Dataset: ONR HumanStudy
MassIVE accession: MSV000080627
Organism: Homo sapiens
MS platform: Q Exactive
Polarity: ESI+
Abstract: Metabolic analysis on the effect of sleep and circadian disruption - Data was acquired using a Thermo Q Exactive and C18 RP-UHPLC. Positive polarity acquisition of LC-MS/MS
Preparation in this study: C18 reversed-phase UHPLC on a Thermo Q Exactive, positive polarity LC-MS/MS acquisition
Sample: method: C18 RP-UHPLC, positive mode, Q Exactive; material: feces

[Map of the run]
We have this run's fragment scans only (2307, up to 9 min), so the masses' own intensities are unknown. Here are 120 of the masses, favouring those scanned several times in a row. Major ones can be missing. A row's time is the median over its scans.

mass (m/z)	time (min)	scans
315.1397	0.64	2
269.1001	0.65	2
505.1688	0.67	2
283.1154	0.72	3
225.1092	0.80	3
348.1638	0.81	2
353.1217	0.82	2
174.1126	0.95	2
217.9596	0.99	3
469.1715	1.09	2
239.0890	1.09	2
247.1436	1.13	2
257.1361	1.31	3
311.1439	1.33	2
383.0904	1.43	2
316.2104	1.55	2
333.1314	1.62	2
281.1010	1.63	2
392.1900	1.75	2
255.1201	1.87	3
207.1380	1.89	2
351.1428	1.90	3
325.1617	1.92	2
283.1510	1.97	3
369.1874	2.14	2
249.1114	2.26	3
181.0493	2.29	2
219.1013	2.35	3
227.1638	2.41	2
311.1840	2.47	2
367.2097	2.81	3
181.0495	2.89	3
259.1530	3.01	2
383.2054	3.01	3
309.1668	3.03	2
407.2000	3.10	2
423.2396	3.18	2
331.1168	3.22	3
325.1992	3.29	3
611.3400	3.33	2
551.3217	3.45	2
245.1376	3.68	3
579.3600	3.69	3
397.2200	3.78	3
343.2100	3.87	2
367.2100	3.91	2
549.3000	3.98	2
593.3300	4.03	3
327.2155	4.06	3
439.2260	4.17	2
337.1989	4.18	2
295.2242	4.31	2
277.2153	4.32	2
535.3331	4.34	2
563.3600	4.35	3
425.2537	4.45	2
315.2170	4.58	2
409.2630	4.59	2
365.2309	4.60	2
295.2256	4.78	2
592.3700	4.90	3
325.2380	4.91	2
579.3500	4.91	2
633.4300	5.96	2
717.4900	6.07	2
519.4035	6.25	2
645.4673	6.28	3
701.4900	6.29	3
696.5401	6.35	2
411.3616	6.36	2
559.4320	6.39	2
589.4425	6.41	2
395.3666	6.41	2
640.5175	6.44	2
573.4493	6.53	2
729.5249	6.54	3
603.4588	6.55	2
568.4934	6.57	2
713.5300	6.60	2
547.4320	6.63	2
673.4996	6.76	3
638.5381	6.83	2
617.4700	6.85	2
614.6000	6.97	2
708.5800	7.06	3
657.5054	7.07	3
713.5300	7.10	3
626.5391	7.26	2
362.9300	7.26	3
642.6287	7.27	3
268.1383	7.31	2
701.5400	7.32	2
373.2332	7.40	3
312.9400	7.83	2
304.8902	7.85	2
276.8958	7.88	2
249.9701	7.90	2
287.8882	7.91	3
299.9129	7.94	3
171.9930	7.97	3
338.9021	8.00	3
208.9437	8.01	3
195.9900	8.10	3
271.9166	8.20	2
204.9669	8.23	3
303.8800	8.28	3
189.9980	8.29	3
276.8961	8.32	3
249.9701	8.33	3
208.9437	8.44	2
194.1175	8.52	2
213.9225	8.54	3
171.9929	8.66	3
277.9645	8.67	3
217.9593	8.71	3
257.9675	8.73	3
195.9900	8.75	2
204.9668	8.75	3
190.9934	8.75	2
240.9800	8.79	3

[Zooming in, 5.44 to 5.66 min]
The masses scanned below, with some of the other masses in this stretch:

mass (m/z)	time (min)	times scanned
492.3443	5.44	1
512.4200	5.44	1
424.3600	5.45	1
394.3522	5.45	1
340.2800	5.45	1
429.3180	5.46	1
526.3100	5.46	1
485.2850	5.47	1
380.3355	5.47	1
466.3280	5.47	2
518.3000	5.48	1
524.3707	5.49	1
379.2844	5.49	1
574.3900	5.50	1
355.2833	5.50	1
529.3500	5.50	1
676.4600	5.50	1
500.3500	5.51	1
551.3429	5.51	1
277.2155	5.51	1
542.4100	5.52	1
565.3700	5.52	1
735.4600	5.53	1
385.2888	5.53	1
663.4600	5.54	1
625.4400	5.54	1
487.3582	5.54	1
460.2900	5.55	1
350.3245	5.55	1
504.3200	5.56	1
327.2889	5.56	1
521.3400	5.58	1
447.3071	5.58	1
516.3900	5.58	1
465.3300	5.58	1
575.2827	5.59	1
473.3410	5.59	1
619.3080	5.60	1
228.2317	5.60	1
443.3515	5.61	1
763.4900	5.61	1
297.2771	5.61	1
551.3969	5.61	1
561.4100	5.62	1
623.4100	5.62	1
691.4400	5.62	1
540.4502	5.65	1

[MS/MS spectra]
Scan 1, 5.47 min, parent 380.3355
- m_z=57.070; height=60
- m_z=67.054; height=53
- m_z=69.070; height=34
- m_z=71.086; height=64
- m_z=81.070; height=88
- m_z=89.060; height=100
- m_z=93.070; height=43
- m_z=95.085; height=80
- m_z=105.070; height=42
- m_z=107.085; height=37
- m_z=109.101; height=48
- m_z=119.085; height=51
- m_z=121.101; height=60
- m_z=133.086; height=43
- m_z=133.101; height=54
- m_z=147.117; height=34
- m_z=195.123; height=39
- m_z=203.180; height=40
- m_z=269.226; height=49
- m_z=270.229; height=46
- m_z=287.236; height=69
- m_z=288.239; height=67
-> Likely 3,6,9,12-Tetraoxatetracosan-1-ol, CCCCCCCCCCCCOCCOCCOCCOCCO or a close isomer (C20H42O5, [M+NH4]+). Class: Organooxygen compounds. This scan alone may not settle the call.
Peak assignments:
57.070 C4H9+
67.054 C5H7+
69.070 C5H9+
71.086 C5H11+
81.070 C6H9+
93.070 C7H9+
95.085 C7H11+
105.070 C8H9+
107.085 C8H11+
109.101 C8H13+
119.085 C9H11+
133.101 C10H13+
147.117 C11H15+
195.123 C8H19O5+ (loss of C12H27N)
203.180 C15H23+

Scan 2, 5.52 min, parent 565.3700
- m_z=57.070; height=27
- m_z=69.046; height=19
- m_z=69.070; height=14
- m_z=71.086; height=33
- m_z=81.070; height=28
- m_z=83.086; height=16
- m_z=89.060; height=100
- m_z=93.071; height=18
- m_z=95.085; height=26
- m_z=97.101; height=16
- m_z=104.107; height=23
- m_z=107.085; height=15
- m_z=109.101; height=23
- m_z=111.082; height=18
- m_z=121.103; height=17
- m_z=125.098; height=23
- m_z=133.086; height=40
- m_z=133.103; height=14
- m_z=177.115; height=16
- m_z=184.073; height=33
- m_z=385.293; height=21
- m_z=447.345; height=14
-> Small ions: 111.082 C7H11O+, 109.101 C8H13+, 107.085 C8H11+, 104.107 C5H14NO+, 97.101 C7H13+, 95.085 C7H11+, 93.071 C7H9+, 89.060 C4H9O2+, 83.086 C6H11+, 81.070 C6H9+, 71.086 C5H11+, 69.070 C5H9+, 69.046 C3H5N2+, 57.070 C4H9+. No confident formula. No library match.

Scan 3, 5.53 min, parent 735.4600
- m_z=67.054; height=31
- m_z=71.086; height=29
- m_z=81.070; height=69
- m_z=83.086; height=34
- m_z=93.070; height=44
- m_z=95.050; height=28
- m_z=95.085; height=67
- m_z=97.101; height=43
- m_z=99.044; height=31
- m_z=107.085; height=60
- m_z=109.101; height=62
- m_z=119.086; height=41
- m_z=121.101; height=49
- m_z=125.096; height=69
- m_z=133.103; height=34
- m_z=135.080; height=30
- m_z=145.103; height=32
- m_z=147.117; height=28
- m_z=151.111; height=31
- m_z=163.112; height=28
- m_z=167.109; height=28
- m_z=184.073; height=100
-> Small ions: 147.117 C11H15+, 119.086 C9H11+, 109.101 C8H13+, 107.085 C8H11+, 97.101 C7H13+, 95.085 C7H11+, 95.050 C6H7O+, 93.070 C7H9+, 83.086 C6H11+, 81.070 C6H9+, 71.086 C5H11+, 67.054 C5H7+. No confident formula. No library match.

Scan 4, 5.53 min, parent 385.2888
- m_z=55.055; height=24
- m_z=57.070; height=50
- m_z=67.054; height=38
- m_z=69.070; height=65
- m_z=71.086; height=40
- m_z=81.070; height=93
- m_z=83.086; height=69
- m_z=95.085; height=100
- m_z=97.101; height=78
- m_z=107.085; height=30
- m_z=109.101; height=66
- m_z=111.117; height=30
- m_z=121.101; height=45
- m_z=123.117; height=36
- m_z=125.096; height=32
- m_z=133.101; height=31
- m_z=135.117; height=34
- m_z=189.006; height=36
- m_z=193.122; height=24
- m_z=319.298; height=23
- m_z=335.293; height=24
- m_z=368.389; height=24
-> Elutes with scan 1, and the two masses fit one molecule, C20H42O5, as [M+NH4]+ there and [M+Na]+ here. From this scan alone: Small ions: 135.117 C10H15+, 133.101 C10H13+, 123.117 C9H15+, 111.117 C8H15+, 109.101 C8H13+, 107.085 C8H11+, 97.101 C7H13+, 95.085 C7H11+, 83.086 C6H11+, 81.070 C6H9+, 71.086 C5H11+, 69.070 C5H9+, 67.054 C5H7+, 57.070 C4H9+, 55.055 C4H7+. No confident formula. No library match.

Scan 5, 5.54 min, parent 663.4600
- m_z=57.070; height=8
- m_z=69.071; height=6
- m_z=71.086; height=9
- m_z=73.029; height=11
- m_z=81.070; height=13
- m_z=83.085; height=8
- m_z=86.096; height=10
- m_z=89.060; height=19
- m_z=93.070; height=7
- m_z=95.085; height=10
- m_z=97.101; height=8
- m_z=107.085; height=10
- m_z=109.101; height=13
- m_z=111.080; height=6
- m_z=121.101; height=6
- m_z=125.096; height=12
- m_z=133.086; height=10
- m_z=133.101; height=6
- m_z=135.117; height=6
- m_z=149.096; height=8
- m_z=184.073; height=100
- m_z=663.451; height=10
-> Small ions: 135.117 C10H15+, 133.101 C10H13+, 109.101 C8H13+, 107.085 C8H11+, 97.101 C7H13+, 95.085 C7H11+, 93.070 C7H9+, 89.060 C4H9O2+, 86.096 C5H12N+, 83.085 C6H11+, 81.070 C6H9+, 73.029 C3H5O2+, 71.086 C5H11+, 69.071 C5H9+, 57.070 C4H9+. No confident formula. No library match.

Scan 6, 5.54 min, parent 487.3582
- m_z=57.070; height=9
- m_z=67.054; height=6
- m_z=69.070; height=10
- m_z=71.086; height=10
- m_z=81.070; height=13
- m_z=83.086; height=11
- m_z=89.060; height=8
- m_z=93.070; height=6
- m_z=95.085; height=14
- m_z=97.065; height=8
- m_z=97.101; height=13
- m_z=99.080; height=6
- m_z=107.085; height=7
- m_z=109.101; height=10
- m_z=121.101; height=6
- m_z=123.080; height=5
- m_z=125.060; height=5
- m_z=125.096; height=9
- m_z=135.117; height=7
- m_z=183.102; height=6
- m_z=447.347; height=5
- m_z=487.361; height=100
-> Small ions: 135.117 C10H15+, 109.101 C8H13+, 107.085 C8H11+, 97.101 C7H13+, 95.085 C7H11+, 93.070 C7H9+, 89.060 C4H9O2+, 83.086 C6H11+, 81.070 C6H9+, 71.086 C5H11+, 69.070 C5H9+, 67.054 C5H7+, 57.070 C4H9+. Formula candidates: C27H51O7+, score 0.18. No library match.

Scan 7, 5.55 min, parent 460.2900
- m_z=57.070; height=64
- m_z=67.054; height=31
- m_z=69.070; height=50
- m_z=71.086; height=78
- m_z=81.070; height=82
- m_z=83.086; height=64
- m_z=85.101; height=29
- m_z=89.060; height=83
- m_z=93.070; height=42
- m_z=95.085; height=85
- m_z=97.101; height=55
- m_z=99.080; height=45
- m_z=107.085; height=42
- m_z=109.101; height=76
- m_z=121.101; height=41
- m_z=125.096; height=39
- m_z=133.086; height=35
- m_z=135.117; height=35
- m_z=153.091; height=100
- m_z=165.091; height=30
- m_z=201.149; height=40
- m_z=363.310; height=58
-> Tentative composition C20H46NO8S+. Class: Organic sulfuric acids and derivatives. This scan alone may not settle the call.
Peak assignments:
57.070 C4H9+
67.054 C5H7+
69.070 C5H9+
71.086 C5H11+
81.070 C6H9+
83.086 C6H11+
85.101 C6H13+
89.060 C4H9O2+
93.070 C7H9+
95.085 C7H11+
97.101 C7H13+
99.080 C6H11O+
107.085 C8H11+
109.101 C8H13+
133.086 C6H13O3+
135.117 C10H15+
153.091 C9H13O2+
165.091 C10H13O2+
201.149 C11H21O3+
363.310 C20H43O5+ (loss of H3NO3S)

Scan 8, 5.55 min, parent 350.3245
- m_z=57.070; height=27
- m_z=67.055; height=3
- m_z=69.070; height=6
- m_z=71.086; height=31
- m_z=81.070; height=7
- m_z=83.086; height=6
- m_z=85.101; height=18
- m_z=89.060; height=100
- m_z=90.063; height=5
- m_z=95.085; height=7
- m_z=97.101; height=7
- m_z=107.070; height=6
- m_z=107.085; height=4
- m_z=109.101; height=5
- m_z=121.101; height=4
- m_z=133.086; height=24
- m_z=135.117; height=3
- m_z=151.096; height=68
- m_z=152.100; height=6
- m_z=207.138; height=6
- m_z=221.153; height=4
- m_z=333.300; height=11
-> Tentatively 2-[2-(2-tridecoxyethoxy)ethoxy]ethanol, CCCCCCCCCCCCCOCCOCCOCCO or a related isomer (C19H40O4, [M+NH4]+). Class: Organooxygen compounds.
Peak assignments:
57.070 C4H9+
69.070 C5H9+
71.086 C5H11+
81.070 C6H9+
83.086 C6H11+
85.101 C6H13+
95.085 C7H11+
97.101 C7H13+
107.070 C4H11O3+
109.101 C8H13+
151.096 C6H15O4+ (loss of C13H29N)
333.300 C19H41O4+ (loss of NH3)

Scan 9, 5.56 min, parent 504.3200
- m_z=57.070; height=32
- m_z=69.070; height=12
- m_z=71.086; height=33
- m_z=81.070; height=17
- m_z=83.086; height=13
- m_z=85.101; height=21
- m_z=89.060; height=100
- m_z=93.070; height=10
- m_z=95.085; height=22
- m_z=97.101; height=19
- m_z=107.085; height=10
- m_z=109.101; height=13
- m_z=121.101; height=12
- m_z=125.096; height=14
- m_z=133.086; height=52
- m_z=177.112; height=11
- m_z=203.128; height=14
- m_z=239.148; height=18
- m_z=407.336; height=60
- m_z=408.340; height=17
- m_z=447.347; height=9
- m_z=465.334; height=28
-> Tentative composition C22H50NO9S+. This ion alone may not settle the call.
Peak assignments:
57.070 C4H9+
69.070 C5H9+
71.086 C5H11+
81.070 C6H9+
83.086 C6H11+
85.101 C6H13+
89.060 C4H9O2+
93.070 C7H9+
95.085 C7H11+
97.101 C7H13+
107.085 C8H11+
109.101 C8H13+
133.086 C6H13O3+
177.112 C8H17O4+
203.128 C10H19O4+
407.336 C22H47O6+ (loss of H3NO3S)

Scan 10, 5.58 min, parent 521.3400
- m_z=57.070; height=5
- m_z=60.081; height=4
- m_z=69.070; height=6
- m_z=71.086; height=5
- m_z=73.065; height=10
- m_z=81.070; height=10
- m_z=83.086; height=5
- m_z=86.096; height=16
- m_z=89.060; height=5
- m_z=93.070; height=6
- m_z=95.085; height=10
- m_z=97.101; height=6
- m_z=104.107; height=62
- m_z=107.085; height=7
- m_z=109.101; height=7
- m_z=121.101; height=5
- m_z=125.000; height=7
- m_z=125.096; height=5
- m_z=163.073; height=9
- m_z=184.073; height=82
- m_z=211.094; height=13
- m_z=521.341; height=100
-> Small ions: 109.101 C8H13+, 107.085 C8H11+, 104.107 C5H14NO+, 97.101 C7H13+, 95.085 C7H11+, 93.070 C7H9+, 89.060 C4H9O2+, 86.096 C5H12N+, 83.086 C6H11+, 81.070 C6H9+, 71.086 C5H11+, 69.070 C5H9+, 60.081 C3H10N+, 57.070 C4H9+. No confident formula. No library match.

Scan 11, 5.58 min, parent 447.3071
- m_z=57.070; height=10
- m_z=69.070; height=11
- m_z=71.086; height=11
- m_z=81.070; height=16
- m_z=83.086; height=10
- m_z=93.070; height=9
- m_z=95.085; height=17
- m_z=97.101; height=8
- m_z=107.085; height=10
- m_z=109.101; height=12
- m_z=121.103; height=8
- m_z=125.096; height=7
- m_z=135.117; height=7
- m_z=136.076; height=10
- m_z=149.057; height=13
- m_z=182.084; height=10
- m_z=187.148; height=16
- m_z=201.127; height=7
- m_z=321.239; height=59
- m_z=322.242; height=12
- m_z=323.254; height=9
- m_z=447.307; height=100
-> C25H44NaO5+; most likely C25H44O5 as [M+Na]+. No structure assigned.
Peak assignments:
57.070 C4H9+
69.070 C5H9+
71.086 C5H11+
81.070 C6H9+
83.086 C6H11+
93.070 C7H9+
95.085 C7H11+
97.101 C7H13+
107.085 C8H11+
109.101 C8H13+
135.117 C10H15+
149.057 C7H10NaO2+
187.148 C14H19+
201.127 C14H17O+
321.239 C18H34NaO3+ (loss of C7H10O2)
323.254 C18H36NaO3+ (loss of C7H8O2)
447.307 precursor

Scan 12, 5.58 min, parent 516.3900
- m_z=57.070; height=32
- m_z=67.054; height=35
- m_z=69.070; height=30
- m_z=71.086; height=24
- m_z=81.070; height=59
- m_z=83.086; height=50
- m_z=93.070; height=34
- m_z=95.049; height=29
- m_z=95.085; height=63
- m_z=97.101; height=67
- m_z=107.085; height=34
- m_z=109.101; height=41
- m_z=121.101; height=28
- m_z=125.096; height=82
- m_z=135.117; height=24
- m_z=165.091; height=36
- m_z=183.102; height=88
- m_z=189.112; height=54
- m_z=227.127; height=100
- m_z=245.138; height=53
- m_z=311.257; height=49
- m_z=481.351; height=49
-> Tentative composition C28H54NO7+.
Peak assignments:
57.070 C4H9+
67.054 C5H7+
69.070 C5H9+
71.086 C5H11+
81.070 C6H9+
83.086 C6H11+
93.070 C7H9+
95.049 C6H7O+
95.085 C7H11+
97.101 C7H13+
107.085 C8H11+
109.101 C8H13+
135.117 C10H15+
165.091 C10H13O2+
183.102 C10H15O3+
189.112 C9H17O4+
227.127 C12H19O4+
245.138 C12H21O5+
311.257 C19H35O3+
481.351 C28H49O6+ (loss of H2O + NH3)

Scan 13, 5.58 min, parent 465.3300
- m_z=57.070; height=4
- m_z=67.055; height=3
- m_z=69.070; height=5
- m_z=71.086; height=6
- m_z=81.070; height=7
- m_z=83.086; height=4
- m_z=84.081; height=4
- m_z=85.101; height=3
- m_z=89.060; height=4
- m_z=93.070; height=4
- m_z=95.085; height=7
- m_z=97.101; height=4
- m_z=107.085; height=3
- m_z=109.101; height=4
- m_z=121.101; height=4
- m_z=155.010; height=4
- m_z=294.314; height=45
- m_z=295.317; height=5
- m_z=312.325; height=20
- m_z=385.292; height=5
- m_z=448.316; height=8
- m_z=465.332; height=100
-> Tentative composition C29H46NaO3+. This ion alone may not settle the call.

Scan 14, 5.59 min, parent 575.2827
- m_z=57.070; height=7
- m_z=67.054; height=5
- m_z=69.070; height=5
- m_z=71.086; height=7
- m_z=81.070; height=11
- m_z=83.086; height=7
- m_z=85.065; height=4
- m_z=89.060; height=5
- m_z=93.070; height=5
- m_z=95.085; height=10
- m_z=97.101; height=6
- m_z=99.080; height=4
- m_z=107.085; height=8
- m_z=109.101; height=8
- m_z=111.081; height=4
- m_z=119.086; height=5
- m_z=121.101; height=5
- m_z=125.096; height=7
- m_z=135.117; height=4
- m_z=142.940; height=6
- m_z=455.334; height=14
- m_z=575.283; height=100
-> Small ions: 135.117 C10H15+, 119.086 C9H11+, 109.101 C8H13+, 107.085 C8H11+, 97.101 C7H13+, 95.085 C7H11+, 93.070 C7H9+, 89.060 C4H9O2+, 83.086 C6H11+, 81.070 C6H9+, 71.086 C5H11+, 69.070 C5H9+, 67.054 C5H7+, 57.070 C4H9+. No confident formula. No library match.

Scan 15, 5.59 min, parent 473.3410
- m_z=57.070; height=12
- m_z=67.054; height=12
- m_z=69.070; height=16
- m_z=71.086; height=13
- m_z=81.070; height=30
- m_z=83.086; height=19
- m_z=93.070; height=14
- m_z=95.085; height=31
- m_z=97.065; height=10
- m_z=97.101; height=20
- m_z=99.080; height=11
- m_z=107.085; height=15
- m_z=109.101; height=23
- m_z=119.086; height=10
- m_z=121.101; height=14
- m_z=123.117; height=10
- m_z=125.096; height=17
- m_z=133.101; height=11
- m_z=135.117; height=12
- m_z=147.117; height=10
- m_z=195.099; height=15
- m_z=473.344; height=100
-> C24H50NaO7+; most likely C24H50O7 as [M+Na]+. No structure assigned. This ion alone may not settle the call.
Peak assignments:
57.070 C4H9+
67.054 C5H7+
69.070 C5H9+
71.086 C5H11+
81.070 C6H9+
83.086 C6H11+
93.070 C7H9+
95.085 C7H11+
97.065 C6H9O+
97.101 C7H13+
99.080 C6H11O+
107.085 C8H11+
109.101 C8H13+
119.086 C9H11+
123.117 C9H15+
133.101 C10H13+
135.117 C10H15+
147.117 C11H15+
473.344 precursor

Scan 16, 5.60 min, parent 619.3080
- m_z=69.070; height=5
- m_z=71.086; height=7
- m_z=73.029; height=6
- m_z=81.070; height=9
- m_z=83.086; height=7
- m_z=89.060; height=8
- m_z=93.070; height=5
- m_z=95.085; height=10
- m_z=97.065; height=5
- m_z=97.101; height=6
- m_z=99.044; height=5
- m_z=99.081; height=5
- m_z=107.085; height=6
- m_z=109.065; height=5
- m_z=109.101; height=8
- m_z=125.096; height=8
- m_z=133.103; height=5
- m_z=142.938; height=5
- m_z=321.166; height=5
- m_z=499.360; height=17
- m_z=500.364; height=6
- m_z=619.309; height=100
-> Small ions: 109.101 C8H13+, 107.085 C8H11+, 99.081 C6H11O+, 97.101 C7H13+, 95.085 C7H11+, 93.070 C7H9+, 89.060 C4H9O2+, 83.086 C6H11+, 81.070 C6H9+, 73.029 C3H5O2+, 71.086 C5H11+, 69.070 C5H9+. No confident formula. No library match.

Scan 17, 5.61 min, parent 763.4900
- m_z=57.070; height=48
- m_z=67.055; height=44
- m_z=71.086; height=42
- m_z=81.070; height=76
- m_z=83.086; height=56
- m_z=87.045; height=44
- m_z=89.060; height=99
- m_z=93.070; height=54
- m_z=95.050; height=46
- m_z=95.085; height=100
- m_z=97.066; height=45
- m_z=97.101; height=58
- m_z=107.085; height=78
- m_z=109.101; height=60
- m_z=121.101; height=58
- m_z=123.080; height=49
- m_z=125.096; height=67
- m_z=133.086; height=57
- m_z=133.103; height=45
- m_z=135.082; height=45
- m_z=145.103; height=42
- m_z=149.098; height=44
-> Small ions: 109.101 C8H13+, 107.085 C8H11+, 97.101 C7H13+, 97.066 C6H9O+, 95.085 C7H11+, 95.050 C6H7O+, 93.070 C7H9+, 89.060 C4H9O2+, 87.045 C4H7O2+, 83.086 C6H11+, 81.070 C6H9+, 71.086 C5H11+, 67.055 C5H7+, 57.070 C4H9+. No confident formula. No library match.

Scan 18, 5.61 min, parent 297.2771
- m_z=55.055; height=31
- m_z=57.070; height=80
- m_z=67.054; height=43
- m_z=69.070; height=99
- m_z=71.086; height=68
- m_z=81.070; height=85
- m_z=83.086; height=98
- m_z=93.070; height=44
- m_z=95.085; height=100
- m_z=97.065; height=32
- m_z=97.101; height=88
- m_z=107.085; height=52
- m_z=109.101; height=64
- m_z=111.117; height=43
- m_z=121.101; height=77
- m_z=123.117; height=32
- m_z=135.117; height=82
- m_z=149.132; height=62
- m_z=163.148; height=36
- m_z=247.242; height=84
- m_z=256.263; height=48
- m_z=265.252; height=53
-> A weak lead: FA 18:1 methyl ester, C19H36O2, [M+H]+.
Peak assignments:
55.055 C4H7+
57.070 C4H9+
67.054 C5H7+
69.070 C5H9+
71.086 C5H11+
81.070 C6H9+
83.086 C6H11+
93.070 C7H9+
95.085 C7H11+
97.065 C6H9O+
97.101 C7H13+
107.085 C8H11+
109.101 C8H13+ (loss of C11H24O2)
111.117 C8H15+ (loss of C11H22O2)
123.117 C9H15+ (loss of C10H22O2)
135.117 C10H15+
149.132 C11H17+
163.148 C12H19+
247.242 C18H31+
265.252 C18H33O+ (loss of CH4O)

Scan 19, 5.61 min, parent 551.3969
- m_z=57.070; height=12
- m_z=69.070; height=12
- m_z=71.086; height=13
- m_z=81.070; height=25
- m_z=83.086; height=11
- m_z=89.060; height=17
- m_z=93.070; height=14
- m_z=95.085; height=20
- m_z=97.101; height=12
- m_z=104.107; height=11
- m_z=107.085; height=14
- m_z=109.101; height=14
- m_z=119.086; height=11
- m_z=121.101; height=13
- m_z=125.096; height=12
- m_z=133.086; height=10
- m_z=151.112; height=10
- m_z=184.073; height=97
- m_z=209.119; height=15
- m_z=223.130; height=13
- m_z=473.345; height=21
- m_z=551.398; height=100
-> Small ions: 119.086 C9H11+, 109.101 C8H13+, 107.085 C8H11+, 104.107 C5H14NO+, 97.101 C7H13+, 95.085 C7H11+, 93.070 C7H9+, 89.060 C4H9O2+, 83.086 C6H11+, 81.070 C6H9+, 71.086 C5H11+, 69.070 C5H9+, 57.070 C4H9+. No confident formula. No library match.

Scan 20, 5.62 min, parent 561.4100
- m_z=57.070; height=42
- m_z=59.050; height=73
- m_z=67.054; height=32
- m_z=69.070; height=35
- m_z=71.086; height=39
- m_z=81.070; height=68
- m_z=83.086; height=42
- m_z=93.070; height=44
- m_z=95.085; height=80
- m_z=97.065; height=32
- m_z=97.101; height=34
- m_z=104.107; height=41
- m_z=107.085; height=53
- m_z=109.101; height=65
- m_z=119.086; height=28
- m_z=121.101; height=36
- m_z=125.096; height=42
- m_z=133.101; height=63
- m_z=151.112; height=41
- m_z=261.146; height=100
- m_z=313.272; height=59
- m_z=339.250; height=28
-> Small ions: 133.101 C10H13+, 119.086 C9H11+, 109.101 C8H13+, 107.085 C8H11+, 104.107 C5H14NO+, 97.101 C7H13+, 95.085 C7H11+, 93.070 C7H9+, 83.086 C6H11+, 81.070 C6H9+, 71.086 C5H11+, 69.070 C5H9+, 67.054 C5H7+, 59.050 C3H7O+, 57.070 C4H9+. Formula candidates: C29H57N2O8+, score 0.12. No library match.

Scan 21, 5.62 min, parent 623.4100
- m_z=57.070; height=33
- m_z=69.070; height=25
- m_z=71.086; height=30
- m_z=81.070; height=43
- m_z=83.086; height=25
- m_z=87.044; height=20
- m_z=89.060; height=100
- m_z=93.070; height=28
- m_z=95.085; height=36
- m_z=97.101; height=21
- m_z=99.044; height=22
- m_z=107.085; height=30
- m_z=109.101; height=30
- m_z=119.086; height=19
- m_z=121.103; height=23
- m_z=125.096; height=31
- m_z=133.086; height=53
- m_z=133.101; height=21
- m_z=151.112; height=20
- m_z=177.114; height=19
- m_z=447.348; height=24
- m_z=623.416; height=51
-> Small ions: 133.101 C10H13+, 119.086 C9H11+, 109.101 C8H13+, 107.085 C8H11+, 97.101 C7H13+, 95.085 C7H11+, 93.070 C7H9+, 89.060 C4H9O2+, 87.044 C4H7O2+, 83.086 C6H11+, 81.070 C6H9+, 71.086 C5H11+, 69.070 C5H9+, 57.070 C4H9+. No confident formula. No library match.

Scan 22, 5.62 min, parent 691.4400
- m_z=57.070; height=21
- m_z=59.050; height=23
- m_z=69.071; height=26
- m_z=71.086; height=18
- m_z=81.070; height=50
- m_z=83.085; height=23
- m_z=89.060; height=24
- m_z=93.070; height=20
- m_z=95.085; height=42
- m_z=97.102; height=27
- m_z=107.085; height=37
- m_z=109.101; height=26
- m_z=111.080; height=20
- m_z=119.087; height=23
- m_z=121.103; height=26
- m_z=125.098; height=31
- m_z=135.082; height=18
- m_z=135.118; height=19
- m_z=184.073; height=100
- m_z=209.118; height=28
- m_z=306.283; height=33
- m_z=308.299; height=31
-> Small ions: 109.101 C8H13+, 107.085 C8H11+, 97.102 C7H13+, 95.085 C7H11+, 93.070 C7H9+, 89.060 C4H9O2+, 83.085 C6H11+, 81.070 C6H9+, 71.086 C5H11+, 69.071 C5H9+, 59.050 C3H7O+, 57.070 C4H9+. No confident formula. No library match.

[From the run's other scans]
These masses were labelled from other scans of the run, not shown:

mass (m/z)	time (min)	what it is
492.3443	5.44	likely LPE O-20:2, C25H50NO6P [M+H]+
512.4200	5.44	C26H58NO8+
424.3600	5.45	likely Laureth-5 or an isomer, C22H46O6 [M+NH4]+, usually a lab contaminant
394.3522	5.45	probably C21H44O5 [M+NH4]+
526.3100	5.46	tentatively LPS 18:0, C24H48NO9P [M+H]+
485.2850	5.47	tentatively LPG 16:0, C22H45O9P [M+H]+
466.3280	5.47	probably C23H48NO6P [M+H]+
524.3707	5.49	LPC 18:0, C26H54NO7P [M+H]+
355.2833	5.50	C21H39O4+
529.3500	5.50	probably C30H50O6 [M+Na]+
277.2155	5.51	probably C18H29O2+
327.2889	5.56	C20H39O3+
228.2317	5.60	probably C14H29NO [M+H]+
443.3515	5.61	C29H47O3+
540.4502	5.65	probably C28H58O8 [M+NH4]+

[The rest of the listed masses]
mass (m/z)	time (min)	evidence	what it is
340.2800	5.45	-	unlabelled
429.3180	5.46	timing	probably [M+Na]+ of the molecule that gives 424.3600 (likely Laureth-5 or an isomer), usually a lab contaminant
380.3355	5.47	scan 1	likely 3,6,9,12-Tetraoxatetracosan-1-ol or an isomer, C20H42O5 [M+NH4]+, usually a lab contaminant
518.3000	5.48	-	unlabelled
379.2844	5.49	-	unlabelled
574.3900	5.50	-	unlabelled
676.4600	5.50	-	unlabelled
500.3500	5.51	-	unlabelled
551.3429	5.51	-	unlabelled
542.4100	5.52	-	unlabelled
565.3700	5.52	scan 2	unlabelled
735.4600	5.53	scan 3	unlabelled
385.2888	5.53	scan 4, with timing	probably [M+Na]+ of the molecule that gives 380.3355 (likely 3,6,9,12-Tetraoxatetracosan-1-ol or an isomer), usually a lab contaminant
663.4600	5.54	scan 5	unlabelled
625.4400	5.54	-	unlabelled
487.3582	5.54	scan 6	unlabelled
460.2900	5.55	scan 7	tentatively C20H46NO8S+
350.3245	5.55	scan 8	tentatively 2-[2-(2-tridecoxyethoxy)ethoxy]ethanol or an isomer, C19H40O4 [M+NH4]+, usually a lab contaminant
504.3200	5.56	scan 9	tentatively C22H50NO9S+
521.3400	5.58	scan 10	unlabelled
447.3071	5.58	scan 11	probably C25H44O5 [M+Na]+
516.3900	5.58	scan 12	tentatively C28H54NO7+
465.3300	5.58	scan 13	tentatively C29H46NaO3+
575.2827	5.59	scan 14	unlabelled
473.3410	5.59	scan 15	probably C24H50O7 [M+Na]+
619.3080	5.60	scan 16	unlabelled
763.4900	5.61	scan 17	unlabelled
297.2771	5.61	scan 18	tentatively FA 18:1 methyl ester, C19H36O2 [M+H]+
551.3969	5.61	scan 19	unlabelled
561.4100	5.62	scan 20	unlabelled
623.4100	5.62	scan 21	unlabelled
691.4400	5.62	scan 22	unlabelled

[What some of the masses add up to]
- At 5.45 min, 2 masses probably come from one molecule, likely Laureth-5 or an isomer (C22H46O6), usually a lab contaminant: 424.3600 [M+NH4]+ and 429.3180 [M+Na]+.
- At 5.47 min, 2 masses probably come from one molecule, likely 3,6,9,12-Tetraoxatetracosan-1-ol or an isomer (C20H42O5), usually a lab contaminant: 380.3355 [M+NH4]+ and 385.2888 [M+Na]+.